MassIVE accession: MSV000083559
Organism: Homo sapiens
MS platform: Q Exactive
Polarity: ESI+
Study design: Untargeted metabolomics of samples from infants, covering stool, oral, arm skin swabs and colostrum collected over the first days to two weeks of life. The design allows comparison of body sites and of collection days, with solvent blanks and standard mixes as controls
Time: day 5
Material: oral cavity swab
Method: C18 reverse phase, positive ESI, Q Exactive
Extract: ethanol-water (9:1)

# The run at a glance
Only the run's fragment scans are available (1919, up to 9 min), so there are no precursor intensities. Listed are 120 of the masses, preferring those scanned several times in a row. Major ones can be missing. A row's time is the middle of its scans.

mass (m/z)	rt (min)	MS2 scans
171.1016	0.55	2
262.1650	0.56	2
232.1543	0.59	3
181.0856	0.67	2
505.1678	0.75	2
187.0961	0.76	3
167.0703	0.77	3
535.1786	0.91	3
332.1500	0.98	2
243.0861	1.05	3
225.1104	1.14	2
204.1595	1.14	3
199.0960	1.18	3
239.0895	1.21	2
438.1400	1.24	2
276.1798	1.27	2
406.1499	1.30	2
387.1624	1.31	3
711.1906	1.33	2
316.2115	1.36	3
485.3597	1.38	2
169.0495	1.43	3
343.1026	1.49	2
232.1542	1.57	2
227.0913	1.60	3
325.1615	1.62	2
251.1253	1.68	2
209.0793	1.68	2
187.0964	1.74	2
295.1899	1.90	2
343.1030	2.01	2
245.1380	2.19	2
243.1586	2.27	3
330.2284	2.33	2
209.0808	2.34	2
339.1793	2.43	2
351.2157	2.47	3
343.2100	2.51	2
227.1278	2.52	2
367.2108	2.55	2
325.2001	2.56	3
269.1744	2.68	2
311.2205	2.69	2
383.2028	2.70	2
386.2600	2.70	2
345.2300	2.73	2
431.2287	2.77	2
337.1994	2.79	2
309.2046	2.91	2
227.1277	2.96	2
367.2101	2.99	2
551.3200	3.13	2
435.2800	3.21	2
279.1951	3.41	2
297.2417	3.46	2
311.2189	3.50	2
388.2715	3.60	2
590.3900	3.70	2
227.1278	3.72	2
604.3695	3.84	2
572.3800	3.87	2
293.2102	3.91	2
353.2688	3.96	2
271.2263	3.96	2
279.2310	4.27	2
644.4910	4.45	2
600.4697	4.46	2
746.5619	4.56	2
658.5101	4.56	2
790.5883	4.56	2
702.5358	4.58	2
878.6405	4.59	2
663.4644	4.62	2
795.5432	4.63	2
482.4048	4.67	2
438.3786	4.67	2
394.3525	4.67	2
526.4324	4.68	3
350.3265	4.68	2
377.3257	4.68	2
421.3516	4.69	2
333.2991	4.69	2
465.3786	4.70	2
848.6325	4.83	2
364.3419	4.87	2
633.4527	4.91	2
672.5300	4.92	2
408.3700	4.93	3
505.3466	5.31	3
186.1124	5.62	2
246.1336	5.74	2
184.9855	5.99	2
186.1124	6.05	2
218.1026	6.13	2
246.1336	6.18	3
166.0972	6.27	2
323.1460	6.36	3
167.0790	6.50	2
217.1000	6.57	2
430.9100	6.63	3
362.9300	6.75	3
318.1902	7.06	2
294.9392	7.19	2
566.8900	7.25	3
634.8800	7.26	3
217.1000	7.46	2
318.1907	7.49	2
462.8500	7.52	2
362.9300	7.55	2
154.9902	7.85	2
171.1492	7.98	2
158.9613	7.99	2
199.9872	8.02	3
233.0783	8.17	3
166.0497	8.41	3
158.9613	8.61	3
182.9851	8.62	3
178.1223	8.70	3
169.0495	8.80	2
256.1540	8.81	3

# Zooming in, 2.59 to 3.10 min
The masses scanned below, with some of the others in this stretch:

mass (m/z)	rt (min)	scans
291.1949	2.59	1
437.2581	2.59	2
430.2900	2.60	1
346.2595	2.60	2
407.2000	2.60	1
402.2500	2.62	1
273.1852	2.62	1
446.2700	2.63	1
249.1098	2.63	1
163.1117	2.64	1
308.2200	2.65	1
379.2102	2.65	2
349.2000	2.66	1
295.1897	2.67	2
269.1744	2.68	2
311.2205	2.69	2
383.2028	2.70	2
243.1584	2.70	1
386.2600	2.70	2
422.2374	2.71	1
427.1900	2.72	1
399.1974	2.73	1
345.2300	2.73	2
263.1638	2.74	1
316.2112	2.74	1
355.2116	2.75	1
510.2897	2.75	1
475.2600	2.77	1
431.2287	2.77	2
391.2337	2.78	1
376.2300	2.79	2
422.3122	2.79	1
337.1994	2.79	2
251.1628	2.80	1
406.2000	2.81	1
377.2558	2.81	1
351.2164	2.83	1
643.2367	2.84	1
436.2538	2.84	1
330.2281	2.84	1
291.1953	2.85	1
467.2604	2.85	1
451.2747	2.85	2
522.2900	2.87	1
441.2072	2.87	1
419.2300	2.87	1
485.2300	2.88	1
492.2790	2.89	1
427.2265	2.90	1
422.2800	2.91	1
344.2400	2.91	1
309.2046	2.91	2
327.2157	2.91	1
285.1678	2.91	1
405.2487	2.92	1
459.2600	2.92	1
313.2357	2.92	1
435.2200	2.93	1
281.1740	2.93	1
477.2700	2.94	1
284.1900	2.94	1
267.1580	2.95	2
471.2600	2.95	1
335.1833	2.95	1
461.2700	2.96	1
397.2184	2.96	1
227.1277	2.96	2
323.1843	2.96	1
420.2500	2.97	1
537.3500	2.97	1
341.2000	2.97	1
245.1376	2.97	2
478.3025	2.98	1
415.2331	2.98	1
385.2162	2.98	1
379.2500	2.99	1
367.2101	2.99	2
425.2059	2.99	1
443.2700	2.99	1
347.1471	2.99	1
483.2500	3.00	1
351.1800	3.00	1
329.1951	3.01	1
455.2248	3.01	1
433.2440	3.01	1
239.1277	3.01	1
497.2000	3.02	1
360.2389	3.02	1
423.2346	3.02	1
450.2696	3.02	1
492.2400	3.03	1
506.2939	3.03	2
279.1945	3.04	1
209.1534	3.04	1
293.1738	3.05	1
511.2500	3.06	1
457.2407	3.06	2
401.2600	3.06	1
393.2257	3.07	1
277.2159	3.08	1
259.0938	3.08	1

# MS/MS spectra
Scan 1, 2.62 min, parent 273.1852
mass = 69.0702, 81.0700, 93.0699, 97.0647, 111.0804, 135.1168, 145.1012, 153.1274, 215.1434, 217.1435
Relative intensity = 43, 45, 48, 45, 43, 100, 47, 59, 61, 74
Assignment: Composition C18H25O2+; not identified further. Another ion of the same compound would help confirm this. Estimated probability 0.94.
Peak formulas, by exact mass:
  69.0702 C5H9+
  81.0700 C6H9+
  93.0699 C7H9+
  97.0647 C6H9O+
  111.0804 C7H11O+
  135.1168 C10H15+
  145.1012 C11H13+
  153.1274 C10H17O+
  215.1434 C15H19O+ (C3H6O lost)

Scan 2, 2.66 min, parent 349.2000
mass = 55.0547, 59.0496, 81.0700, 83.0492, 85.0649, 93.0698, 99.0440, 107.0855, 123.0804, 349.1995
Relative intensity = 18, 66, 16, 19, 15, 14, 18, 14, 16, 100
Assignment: Composition C18H30NaO5+; not identified further. Another ion of the same compound would help confirm this. Estimated probability 0.90.
Peak formulas, by exact mass:
  55.0547 C4H7+
  59.0496 C3H7O+
  81.0700 C6H9+
  83.0492 C5H7O+
  85.0649 C5H9O+
  93.0698 C7H9+
  99.0440 C5H7O2+
  107.0855 C8H11+
  349.1995 C18H30NaO5+ precursor

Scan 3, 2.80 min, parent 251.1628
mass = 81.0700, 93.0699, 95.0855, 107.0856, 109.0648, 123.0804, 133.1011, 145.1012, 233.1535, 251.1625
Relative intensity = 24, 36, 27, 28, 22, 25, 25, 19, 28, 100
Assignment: Level 3: related to the [M+H-H2O]+ ion of 2-Methyl-6-methylidene-9-propan-2-yl-11-oxatricyclo[6.2.1.01,5]undecan-8-ol, C=C1CC2(O)OC3(CC2C(C)C)C(C)CCC13, with +O2 (+31.9898 Da). That gives C15H23O3+. Treat the relationship as a lead only.
Peak formulas, by exact mass:
  81.0700 C6H9+
  93.0699 C7H9+
  95.0855 C7H11+
  107.0856 C8H11+
  109.0648 C7H9O+
  133.1011 C10H13+
  145.1012 C11H13+
  233.1535 C15H21O2+ (H2O lost)
  251.1625 C15H23O3+ precursor

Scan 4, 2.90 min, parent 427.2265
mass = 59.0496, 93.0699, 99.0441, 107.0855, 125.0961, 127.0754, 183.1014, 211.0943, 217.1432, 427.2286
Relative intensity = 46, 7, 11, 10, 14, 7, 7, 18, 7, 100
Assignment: C20H36NaO8+; most likely C20H36O8 as [M+Na]+. No structure assigned. Estimated probability 0.87.
Peak formulas, by exact mass:
  59.0496 C3H7O+
  93.0699 C7H9+
  99.0441 C5H7O2+
  107.0855 C8H11+
  127.0754 C7H11O2+
  183.1014 C10H15O3+
  211.0943 C9H16NaO4+
  217.1432 C11H21O4+
  427.2286 C20H36NaO8+ precursor

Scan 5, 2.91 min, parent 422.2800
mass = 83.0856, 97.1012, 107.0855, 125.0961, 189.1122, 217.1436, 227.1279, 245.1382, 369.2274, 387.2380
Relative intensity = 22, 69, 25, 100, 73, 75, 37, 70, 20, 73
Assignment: By mass alone: 107.0855 C8H11+, 97.1012 C7H13+, 83.0856 C6H11+. Formula: undetermined. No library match.

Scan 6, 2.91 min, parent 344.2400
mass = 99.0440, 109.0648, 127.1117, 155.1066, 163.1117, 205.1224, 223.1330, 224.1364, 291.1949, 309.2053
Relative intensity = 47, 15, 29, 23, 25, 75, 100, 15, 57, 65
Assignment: Formula: undetermined. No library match.

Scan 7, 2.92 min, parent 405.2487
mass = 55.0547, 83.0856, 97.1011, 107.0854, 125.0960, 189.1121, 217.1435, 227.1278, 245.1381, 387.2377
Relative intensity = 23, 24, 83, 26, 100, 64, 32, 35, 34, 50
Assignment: Tentative composition C20H37O8+.
Peak formulas, by exact mass:
  55.0547 C4H7+
  83.0856 C6H11+
  97.1011 C7H13+
  107.0854 C8H11+
  189.1121 C9H17O4+
  217.1435 C11H21O4+
  227.1278 C12H19O4+
  245.1381 C12H21O5+
  387.2377 C20H35O7+ (H2O lost)

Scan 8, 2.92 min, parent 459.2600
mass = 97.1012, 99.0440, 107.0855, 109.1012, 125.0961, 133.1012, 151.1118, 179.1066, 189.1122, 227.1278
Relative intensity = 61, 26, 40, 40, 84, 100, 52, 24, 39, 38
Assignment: Tentative composition C23H39O9+. Estimated probability 0.83.
Peak formulas, by exact mass:
  97.1012 C7H13+
  99.0440 C5H7O2+
  107.0855 C8H11+
  109.1012 C8H13+
  133.1012 C10H13+
  151.1118 C10H15O+
  179.1066 C11H15O2+
  189.1122 C9H17O4+
  227.1278 C12H19O4+

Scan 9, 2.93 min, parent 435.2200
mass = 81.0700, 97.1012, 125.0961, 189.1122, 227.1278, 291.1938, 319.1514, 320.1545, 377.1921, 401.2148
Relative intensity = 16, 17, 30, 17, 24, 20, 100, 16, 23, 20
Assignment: By mass alone: 97.1012 C7H13+, 81.0700 C6H9+. Formula: undetermined. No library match.

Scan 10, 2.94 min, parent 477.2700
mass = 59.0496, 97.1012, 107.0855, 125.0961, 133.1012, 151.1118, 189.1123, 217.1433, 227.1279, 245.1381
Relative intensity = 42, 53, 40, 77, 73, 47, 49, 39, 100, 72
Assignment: Tentative composition C23H41O10+. Another ion of the same compound would help confirm this. Estimated probability 0.72.
Peak formulas, by exact mass:
  59.0496 C3H7O+
  97.1012 C7H13+
  107.0855 C8H11+
  133.1012 C10H13+
  151.1118 C10H15O+
  189.1123 C9H17O4+
  217.1433 C11H21O4+
  227.1279 C12H19O4+
  245.1381 C12H21O5+

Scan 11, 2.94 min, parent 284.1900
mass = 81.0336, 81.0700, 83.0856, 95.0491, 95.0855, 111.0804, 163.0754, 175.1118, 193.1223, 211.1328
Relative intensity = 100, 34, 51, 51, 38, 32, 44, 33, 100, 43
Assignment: By mass alone: 95.0855 C7H11+, 83.0856 C6H11+, 81.0700 C6H9+. Formula: undetermined. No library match.

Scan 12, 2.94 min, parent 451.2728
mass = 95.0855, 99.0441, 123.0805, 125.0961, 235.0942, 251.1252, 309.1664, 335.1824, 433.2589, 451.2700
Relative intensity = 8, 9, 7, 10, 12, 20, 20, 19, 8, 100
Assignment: Composition C21H40NO9+; not identified further. What was isolated is the M+1 isotope of that ion. Estimated probability 0.93.

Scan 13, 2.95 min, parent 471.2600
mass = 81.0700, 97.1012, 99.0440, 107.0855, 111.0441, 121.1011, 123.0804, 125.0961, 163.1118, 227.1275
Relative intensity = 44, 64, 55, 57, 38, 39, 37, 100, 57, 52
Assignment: Tentative composition C24H39O9+. Estimated probability 0.88.
Peak formulas, by exact mass:
  81.0700 C6H9+
  97.1012 C7H13+
  99.0440 C5H7O2+
  107.0855 C8H11+
  111.0441 C6H7O2+
  163.1118 C11H15O+
  227.1275 C12H19O4+

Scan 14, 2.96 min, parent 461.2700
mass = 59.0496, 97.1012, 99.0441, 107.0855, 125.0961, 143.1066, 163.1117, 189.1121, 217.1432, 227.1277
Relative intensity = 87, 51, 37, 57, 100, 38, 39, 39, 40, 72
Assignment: By mass alone: 107.0855 C8H11+, 97.1012 C7H13+, 59.0496 C3H7O+. Formula candidates: C30H37O4+ 0.18. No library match.

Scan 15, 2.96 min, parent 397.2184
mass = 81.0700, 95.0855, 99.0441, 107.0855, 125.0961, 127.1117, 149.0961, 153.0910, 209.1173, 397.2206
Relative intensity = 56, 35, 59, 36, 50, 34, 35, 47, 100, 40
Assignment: Tentative composition C19H34NaO7+. Another ion of the same compound would help confirm this. Estimated probability 0.53.
Peak formulas, by exact mass:
  81.0700 C6H9+
  95.0855 C7H11+
  99.0441 C5H7O2+
  107.0855 C8H11+
  127.1117 C8H15O+
  153.0910 C9H13O2+
  209.1173 C12H17O3+
  397.2206 C19H34NaO7+ precursor

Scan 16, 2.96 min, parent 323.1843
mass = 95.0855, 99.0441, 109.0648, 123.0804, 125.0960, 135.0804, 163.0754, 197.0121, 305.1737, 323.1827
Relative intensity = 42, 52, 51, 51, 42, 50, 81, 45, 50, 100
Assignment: Precursor loses H2O to 305.1737. Formula candidates: C18H27O5+ 0.82. If right, neutral C18H26O5, [M+H]+. Under C18H27O5+: fragment formulas: 305.1737 C18H25O4+, 163.0754 C10H11O2+, 109.0648 C7H9O+, 99.0441 C5H7O2+, 95.0855 C7H11+. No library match.

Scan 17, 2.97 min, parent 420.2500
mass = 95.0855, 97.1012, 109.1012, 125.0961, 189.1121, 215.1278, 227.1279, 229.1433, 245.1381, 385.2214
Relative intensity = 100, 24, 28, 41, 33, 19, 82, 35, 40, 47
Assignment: By mass alone: 109.1012 C8H13+, 97.1012 C7H13+, 95.0855 C7H11+. Formula: undetermined. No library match.

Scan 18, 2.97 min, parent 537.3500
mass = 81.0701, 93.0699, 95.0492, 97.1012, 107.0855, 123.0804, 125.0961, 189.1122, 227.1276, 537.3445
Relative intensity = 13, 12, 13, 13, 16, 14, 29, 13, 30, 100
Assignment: By mass alone: 107.0855 C8H11+, 97.1012 C7H13+, 93.0699 C7H9+, 81.0701 C6H9+. Formula: undetermined. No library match.

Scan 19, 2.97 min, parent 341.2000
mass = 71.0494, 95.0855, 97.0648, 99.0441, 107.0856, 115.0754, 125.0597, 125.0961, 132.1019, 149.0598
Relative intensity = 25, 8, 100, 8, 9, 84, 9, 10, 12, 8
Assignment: By mass alone: 107.0856 C8H11+, 95.0855 C7H11+, 71.0494 C4H7O+. Formula candidates: C16H29N4O2S+ 0.18. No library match.

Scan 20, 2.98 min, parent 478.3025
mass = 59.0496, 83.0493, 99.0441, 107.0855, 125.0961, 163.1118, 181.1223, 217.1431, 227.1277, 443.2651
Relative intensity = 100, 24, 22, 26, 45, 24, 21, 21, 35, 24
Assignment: C23H44NO9+; most likely C23H40O9 as [M+NH4]+. No structure assigned. Estimated probability 0.86.
Peak formulas, by exact mass:
  59.0496 C3H7O+
  83.0493 C5H7O+
  99.0441 C5H7O2+
  107.0855 C8H11+
  163.1118 C11H15O+
  181.1223 C11H17O2+
  217.1431 C11H21O4+
  227.1277 C12H19O4+
  443.2651 C23H39O8+ (H2O + NH3 lost)

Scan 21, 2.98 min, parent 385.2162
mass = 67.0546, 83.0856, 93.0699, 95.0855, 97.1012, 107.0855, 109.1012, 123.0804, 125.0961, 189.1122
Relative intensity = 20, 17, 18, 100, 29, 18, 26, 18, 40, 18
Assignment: By mass alone: 109.1012 C8H13+, 107.0855 C8H11+, 97.1012 C7H13+, 95.0855 C7H11+, 93.0699 C7H9+, 83.0856 C6H11+, 67.0546 C5H7+. Formula candidates: C19H33N2O4S+ 0.14. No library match.

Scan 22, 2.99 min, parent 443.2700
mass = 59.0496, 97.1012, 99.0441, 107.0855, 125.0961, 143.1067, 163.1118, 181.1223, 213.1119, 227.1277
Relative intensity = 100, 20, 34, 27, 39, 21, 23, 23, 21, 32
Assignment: By mass alone: 107.0855 C8H11+, 97.1012 C7H13+, 59.0496 C3H7O+. Formula: undetermined. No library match.

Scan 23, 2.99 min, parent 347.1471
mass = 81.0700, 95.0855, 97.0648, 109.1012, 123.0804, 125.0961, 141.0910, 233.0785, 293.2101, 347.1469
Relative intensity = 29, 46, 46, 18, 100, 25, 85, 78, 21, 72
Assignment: Tentative composition C17H24NaO6+. Another ion of the same compound would help confirm this. Estimated probability 0.50.
Peak formulas, by exact mass:
  81.0700 C6H9+
  95.0855 C7H11+
  97.0648 C6H9O+
  109.1012 C8H13+
  141.0910 C8H13O2+
  233.0785 C11H14NaO4+
  347.1469 C17H24NaO6+ precursor

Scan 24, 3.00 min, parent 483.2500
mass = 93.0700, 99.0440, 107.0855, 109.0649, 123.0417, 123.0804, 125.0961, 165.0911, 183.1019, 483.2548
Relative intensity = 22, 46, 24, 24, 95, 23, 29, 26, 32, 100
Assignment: By mass alone: 107.0855 C8H11+, 93.0700 C7H9+. Formula: undetermined. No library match.

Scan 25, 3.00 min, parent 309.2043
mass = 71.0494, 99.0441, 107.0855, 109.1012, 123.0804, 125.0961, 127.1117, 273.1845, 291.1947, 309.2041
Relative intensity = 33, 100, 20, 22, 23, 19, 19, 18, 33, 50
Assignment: Composition C18H29O4+; not identified further. Estimated probability 0.99.
Peak formulas, by exact mass:
  71.0494 C4H7O+
  99.0441 C5H7O2+
  107.0855 C8H11+
  109.1012 C8H13+
  127.1117 C8H15O+
  273.1845 C18H25O2+ (2 H2O lost)
  291.1947 C18H27O3+ (H2O lost)
  309.2041 C18H29O4+ precursor

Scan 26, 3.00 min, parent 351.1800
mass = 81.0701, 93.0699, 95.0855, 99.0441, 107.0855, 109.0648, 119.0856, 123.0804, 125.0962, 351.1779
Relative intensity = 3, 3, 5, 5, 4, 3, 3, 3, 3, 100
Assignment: Tentative composition C17H28NaO6+. Another ion of the same compound would help confirm this. Estimated probability 0.67.
Peak formulas, by exact mass:
  81.0701 C6H9+
  93.0699 C7H9+
  95.0855 C7H11+
  99.0441 C5H7O2+
  107.0855 C8H11+
  109.0648 C7H9O+
  119.0856 C9H11+
  351.1779 C17H28NaO6+ precursor

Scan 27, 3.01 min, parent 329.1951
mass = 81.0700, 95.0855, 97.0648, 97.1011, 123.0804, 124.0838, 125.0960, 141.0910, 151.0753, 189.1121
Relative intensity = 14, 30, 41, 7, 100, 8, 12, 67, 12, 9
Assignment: C17H29O6+; most likely C17H28O6 as [M+H]+. No structure assigned. Estimated probability 0.79.
Peak formulas, by exact mass:
  81.0700 C6H9+
  95.0855 C7H11+
  97.0648 C6H9O+
  97.1011 C7H13+
  141.0910 C8H13O2+
  151.0753 C9H11O2+
  189.1121 C9H17O4+

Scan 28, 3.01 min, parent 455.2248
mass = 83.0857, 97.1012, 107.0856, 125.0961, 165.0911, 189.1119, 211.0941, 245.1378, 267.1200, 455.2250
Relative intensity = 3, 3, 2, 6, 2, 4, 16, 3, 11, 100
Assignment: Tentative composition C21H36NaO9+.
Peak formulas, by exact mass:
  83.0857 C6H11+
  97.1012 C7H13+
  107.0856 C8H11+
  165.0911 C10H13O2+
  189.1119 C9H17O4+
  211.0941 C9H16NaO4+
  245.1378 C12H21O5+
  267.1200 C12H20NaO5+
  455.2250 C21H36NaO9+ precursor

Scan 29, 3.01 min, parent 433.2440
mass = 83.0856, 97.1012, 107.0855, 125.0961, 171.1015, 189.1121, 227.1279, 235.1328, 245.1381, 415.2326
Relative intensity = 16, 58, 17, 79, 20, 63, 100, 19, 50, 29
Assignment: Tentative composition C21H37O9+.
Peak formulas, by exact mass:
  83.0856 C6H11+
  97.1012 C7H13+
  107.0855 C8H11+
  171.1015 C9H15O3+
  189.1121 C9H17O4+
  227.1279 C12H19O4+
  235.1328 C14H19O3+
  245.1381 C12H21O5+
  415.2326 C21H35O8+ (H2O lost)

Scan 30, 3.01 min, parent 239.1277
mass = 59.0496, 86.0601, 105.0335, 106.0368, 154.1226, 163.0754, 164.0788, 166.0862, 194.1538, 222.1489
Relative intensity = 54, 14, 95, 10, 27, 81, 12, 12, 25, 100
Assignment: C13H19O4+; most likely C13H18O4 as [M+H]+. No structure assigned. Estimated probability 0.96.
Peak formulas, by exact mass:
  59.0496 C3H7O+
  105.0335 C7H5O+
  163.0754 C10H11O2+ (C3H8O2 lost)
Possible structures for C13H18O4 [M+H]+ (probability):
  1-(2-hydroxypropoxy)propan-2-yl benzoate, CC(O)COCC(C)OC(=O)c1ccccc1 0.10
  not listed 0.90

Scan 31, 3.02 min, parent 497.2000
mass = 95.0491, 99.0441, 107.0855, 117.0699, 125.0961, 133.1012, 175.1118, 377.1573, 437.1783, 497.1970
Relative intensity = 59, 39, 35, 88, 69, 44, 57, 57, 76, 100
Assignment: C22H34NaO11+; most likely C22H34O11 as [M+Na]+. No structure assigned. Estimated probability 0.96.
Peak formulas, by exact mass:
  95.0491 C6H7O+
  99.0441 C5H7O2+
  107.0855 C8H11+
  117.0699 C9H9+
  133.1012 C10H13+
  175.1118 C12H15O+
  437.1783 C20H30NaO9+ (C2H4O2 lost)
  497.1970 C22H34NaO11+ precursor

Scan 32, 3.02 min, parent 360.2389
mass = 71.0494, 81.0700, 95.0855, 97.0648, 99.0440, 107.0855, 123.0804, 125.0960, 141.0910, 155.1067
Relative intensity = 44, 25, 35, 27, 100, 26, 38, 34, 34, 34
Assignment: C18H34NO6+; most likely C18H30O6 as [M+NH4]+. No structure assigned. Estimated probability 0.97.
Peak formulas, by exact mass:
  71.0494 C4H7O+
  81.0700 C6H9+
  95.0855 C7H11+
  97.0648 C6H9O+
  99.0440 C5H7O2+
  107.0855 C8H11+
  141.0910 C8H13O2+
  155.1067 C9H15O2+

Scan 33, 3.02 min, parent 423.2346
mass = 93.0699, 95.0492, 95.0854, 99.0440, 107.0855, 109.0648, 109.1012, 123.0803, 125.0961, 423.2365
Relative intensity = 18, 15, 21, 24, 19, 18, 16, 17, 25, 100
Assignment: C21H36NaO7+; most likely C21H36O7 as [M+Na]+. No structure assigned. A better scan would help confirm this. Estimated probability 0.75.
Peak formulas, by exact mass:
  93.0699 C7H9+
  95.0492 C6H7O+
  95.0854 C7H11+
  99.0440 C5H7O2+
  107.0855 C8H11+
  109.0648 C7H9O+
  109.1012 C8H13+
  423.2365 C21H36NaO7+ precursor

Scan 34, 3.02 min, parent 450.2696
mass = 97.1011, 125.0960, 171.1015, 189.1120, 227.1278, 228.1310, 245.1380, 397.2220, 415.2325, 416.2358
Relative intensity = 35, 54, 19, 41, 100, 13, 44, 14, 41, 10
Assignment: Tentative composition C21H40NO9+.
Peak formulas, by exact mass:
  97.1011 C7H13+
  171.1015 C9H15O3+
  189.1120 C9H17O4+
  227.1278 C12H19O4+
  245.1380 C12H21O5+
  397.2220 C21H33O7+ (2 H2O + NH3 lost)
  415.2325 C21H35O8+ (H2O + NH3 lost)

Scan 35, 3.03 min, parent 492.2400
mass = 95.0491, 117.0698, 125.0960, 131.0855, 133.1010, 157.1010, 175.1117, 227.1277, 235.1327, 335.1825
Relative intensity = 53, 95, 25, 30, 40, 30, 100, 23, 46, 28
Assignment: C22H38NO11+; most likely C22H34O11 as [M+NH4]+. No structure assigned. Estimated probability 0.85.
Peak formulas, by exact mass:
  95.0491 C6H7O+
  117.0698 C9H9+
  131.0855 C10H11+
  133.1010 C10H13+
  157.1010 C12H13+
  175.1117 C12H15O+
  227.1277 C12H19O4+
  235.1327 C14H19O3+

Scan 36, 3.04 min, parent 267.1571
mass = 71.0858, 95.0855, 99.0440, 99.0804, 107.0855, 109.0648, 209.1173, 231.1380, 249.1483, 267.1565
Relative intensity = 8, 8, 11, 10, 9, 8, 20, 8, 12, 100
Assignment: Formula candidates: C15H23O4+ 0.81. Under C15H23O4+: fragment formulas: 249.1483 C15H21O3+, 231.1380 C15H19O2+, 209.1173 C12H17O3+, 109.0648 C7H9O+, 107.0855 C8H11+, 99.0804 C6H11O+, 99.0440 C5H7O2+, 95.0855 C7H11+, 71.0858 C5H11+. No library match. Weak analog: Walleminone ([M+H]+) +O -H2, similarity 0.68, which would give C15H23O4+.

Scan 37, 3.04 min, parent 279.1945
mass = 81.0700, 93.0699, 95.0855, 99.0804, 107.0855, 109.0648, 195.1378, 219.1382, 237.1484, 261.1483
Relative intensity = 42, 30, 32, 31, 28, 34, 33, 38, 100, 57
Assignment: Composition C17H27O3+; not identified further. Estimated probability 1.00.
Peak formulas, by exact mass:
  81.0700 C6H9+
  93.0699 C7H9+
  95.0855 C7H11+
  99.0804 C6H11O+
  107.0855 C8H11+
  109.0648 C7H9O+
  195.1378 C12H19O2+ (C5H8O lost)
  219.1382 C14H19O2+ (C3H8O lost)
  237.1484 C14H21O3+ (C3H6 lost)

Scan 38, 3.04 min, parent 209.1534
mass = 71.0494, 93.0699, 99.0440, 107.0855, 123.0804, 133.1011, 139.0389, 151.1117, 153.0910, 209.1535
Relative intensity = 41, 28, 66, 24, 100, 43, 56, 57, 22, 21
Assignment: C13H21O2+; most likely C13H20O2 as [M+H]+. No structure assigned. Estimated probability 0.79.
Peak formulas, by exact mass:
  71.0494 C4H7O+
  93.0699 C7H9+
  99.0440 C5H7O2+
  107.0855 C8H11+
  133.1011 C10H13+ (C3H8O2 lost)
  151.1117 C10H15O+ (C3H6O lost)
  153.0910 C9H13O2+ (C4H8 lost)
  209.1535 C13H21O2+ precursor
Possible structures for C13H20O2 [M+H]+ (probability):
  CC(=O)C=CC12OC1(C)CCCC2(C)C 0.11
  3,5,5-trimethyl-4-(3-oxobutyl)cyclohex-2-en-1-one, CC(=O)CCC1C(C)=CC(=O)CC1(C)C 0.09
  not listed 0.80

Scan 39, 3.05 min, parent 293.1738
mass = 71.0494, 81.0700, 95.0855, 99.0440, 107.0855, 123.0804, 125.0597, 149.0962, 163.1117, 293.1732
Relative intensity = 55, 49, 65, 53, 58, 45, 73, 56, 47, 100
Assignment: Comes out with scan 27, and the two masses fit one molecule, C17H28O6, as [M+H]+ there and [M+H-2H2O]+ here. So this ion is probably C17H25O4+.
Peak formulas, by exact mass:
  71.0494 C4H7O+
  81.0700 C6H9+
  95.0855 C7H11+
  99.0440 C5H7O2+
  107.0855 C8H11+
  125.0597 C7H9O2+
  163.1117 C11H15O+
  293.1732 C17H25O4+ precursor

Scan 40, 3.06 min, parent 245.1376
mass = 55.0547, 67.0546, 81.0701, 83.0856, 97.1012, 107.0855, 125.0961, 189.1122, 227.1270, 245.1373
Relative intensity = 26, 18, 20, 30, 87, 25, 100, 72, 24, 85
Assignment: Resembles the [M+H]+ spectrum of Diethyl 2-methyl-3-oxosuccinate (CCOC(=O)C(=O)C(C)C(=O)OCC, m/z 203.0914); the precursor differs by +C3H6. Likely C12H20O5, observed as [M+H]+. The link is tentative.
Peak formulas, by exact mass:
  55.0547 C4H7+
  67.0546 C5H7+
  81.0701 C6H9+
  83.0856 C6H11+
  97.1012 C7H13+
  107.0855 C8H11+
  189.1122 C9H17O4+ (C3H4O lost)
  245.1373 C12H21O5+ precursor

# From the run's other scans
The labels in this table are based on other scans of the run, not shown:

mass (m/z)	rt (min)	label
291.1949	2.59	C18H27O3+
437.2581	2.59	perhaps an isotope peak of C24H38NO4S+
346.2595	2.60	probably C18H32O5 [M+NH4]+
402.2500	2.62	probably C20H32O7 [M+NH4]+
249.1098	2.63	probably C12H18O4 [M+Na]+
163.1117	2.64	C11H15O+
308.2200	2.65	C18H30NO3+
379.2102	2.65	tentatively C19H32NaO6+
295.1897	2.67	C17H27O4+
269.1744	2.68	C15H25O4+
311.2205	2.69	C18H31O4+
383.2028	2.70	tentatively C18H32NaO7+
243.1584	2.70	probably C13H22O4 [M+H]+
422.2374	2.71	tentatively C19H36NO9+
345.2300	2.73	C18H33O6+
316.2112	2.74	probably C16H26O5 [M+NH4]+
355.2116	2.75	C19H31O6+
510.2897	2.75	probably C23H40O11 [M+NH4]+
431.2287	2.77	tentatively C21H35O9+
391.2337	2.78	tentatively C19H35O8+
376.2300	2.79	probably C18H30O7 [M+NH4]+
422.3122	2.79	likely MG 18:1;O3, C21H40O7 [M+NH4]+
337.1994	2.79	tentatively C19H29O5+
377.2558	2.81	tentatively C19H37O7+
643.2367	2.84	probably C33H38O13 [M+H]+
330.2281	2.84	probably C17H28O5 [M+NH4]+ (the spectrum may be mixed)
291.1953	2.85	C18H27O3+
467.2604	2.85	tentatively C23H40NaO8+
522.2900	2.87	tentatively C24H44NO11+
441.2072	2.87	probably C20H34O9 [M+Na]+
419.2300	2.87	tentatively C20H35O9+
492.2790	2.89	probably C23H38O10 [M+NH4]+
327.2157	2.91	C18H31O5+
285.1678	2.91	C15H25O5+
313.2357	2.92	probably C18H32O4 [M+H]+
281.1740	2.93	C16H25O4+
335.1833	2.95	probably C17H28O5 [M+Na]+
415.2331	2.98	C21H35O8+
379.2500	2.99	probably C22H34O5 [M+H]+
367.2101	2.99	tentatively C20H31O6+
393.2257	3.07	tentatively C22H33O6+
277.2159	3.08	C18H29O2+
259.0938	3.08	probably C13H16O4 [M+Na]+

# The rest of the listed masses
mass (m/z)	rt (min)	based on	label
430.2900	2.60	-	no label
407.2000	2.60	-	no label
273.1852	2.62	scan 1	probably C18H25O2+
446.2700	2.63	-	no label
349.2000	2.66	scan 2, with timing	probably C18H30NaO5+, though it may just be [M+H-2H2O]+ of the molecule that gives 402.2500 (C20H32O7)
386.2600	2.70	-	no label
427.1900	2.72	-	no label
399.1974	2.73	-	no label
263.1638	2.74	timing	probably [M+H-2H2O]+ of the molecule that gives 316.2112 (C16H26O5)
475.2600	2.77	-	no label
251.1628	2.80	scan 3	C15H23O3+
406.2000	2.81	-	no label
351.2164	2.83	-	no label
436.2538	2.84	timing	probably [M+NH4]+ of the molecule that gives 441.2072 (C20H34O9)
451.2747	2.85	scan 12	perhaps an isotope peak of C21H40NO9+
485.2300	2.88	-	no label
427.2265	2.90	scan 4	probably C20H36O8 [M+Na]+
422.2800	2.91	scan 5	no label
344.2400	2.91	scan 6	no label
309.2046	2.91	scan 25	C18H29O4+
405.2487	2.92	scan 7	tentatively C20H37O8+
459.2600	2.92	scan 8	tentatively C23H39O9+
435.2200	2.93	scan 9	no label
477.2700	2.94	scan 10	tentatively C23H41O10+
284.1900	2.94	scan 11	no label
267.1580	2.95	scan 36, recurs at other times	no label (perhaps background, or a peak's tail)
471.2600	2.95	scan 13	tentatively C24H39O9+
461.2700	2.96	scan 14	no label
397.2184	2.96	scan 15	tentatively C19H34NaO7+
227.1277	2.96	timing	probably [M+H-H2O]+ of the molecule that gives 245.1376 (C12H20O5)
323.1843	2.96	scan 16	no label
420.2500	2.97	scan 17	no label
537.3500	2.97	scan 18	no label
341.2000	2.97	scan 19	no label
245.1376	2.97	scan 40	probably C12H20O5 [M+H]+
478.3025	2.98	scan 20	probably C23H40O9 [M+NH4]+
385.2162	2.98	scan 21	no label
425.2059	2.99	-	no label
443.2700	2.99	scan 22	no label
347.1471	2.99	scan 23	tentatively C17H24NaO6+
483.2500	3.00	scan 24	no label
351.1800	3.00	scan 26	tentatively C17H28NaO6+
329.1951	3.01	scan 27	probably C17H28O6 [M+H]+
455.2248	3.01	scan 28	tentatively C21H36NaO9+
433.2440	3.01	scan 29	tentatively C21H37O9+
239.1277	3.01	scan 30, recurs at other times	probably C13H18O4 [M+H]+ (perhaps background, or a peak's tail)
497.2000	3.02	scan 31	probably C22H34O11 [M+Na]+
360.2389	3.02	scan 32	probably C18H30O6 [M+NH4]+
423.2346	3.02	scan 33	probably C21H36O7 [M+Na]+
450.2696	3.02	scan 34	tentatively C21H40NO9+
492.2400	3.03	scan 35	probably C22H34O11 [M+NH4]+
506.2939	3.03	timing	probably [2M+NH4]+ of the molecule that gives 245.1376 (C12H20O5)
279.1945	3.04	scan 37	C17H27O3+
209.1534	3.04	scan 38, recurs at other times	probably C13H20O2 [M+H]+ (perhaps background, or a peak's tail)
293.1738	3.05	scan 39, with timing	probably [M+H-2H2O]+ of the molecule that gives 329.1951 (C17H28O6)
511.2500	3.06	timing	probably [2M+Na]+ of the molecule that gives 245.1376 (C12H20O5)
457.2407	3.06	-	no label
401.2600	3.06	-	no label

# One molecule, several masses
- At 2.74 min, 2 masses probably come from one molecule, C16H26O5: 316.2112 [M+NH4]+ and 263.1638 [M+H-2H2O]+.
- At 2.87 min, 2 masses probably come from one molecule, C20H34O9: 441.2072 [M+Na]+ and 436.2538 [M+NH4]+.
- At 2.97 min, 4 masses probably come from one molecule, C12H20O5: 245.1376 [M+H]+, 227.1277 [M+H-H2O]+, 511.2500 [2M+Na]+ and 506.2939 [2M+NH4]+.
- At 3.01 min, 2 masses probably come from one molecule, C17H28O6: 329.1951 [M+H]+ and 293.1738 [M+H-2H2O]+.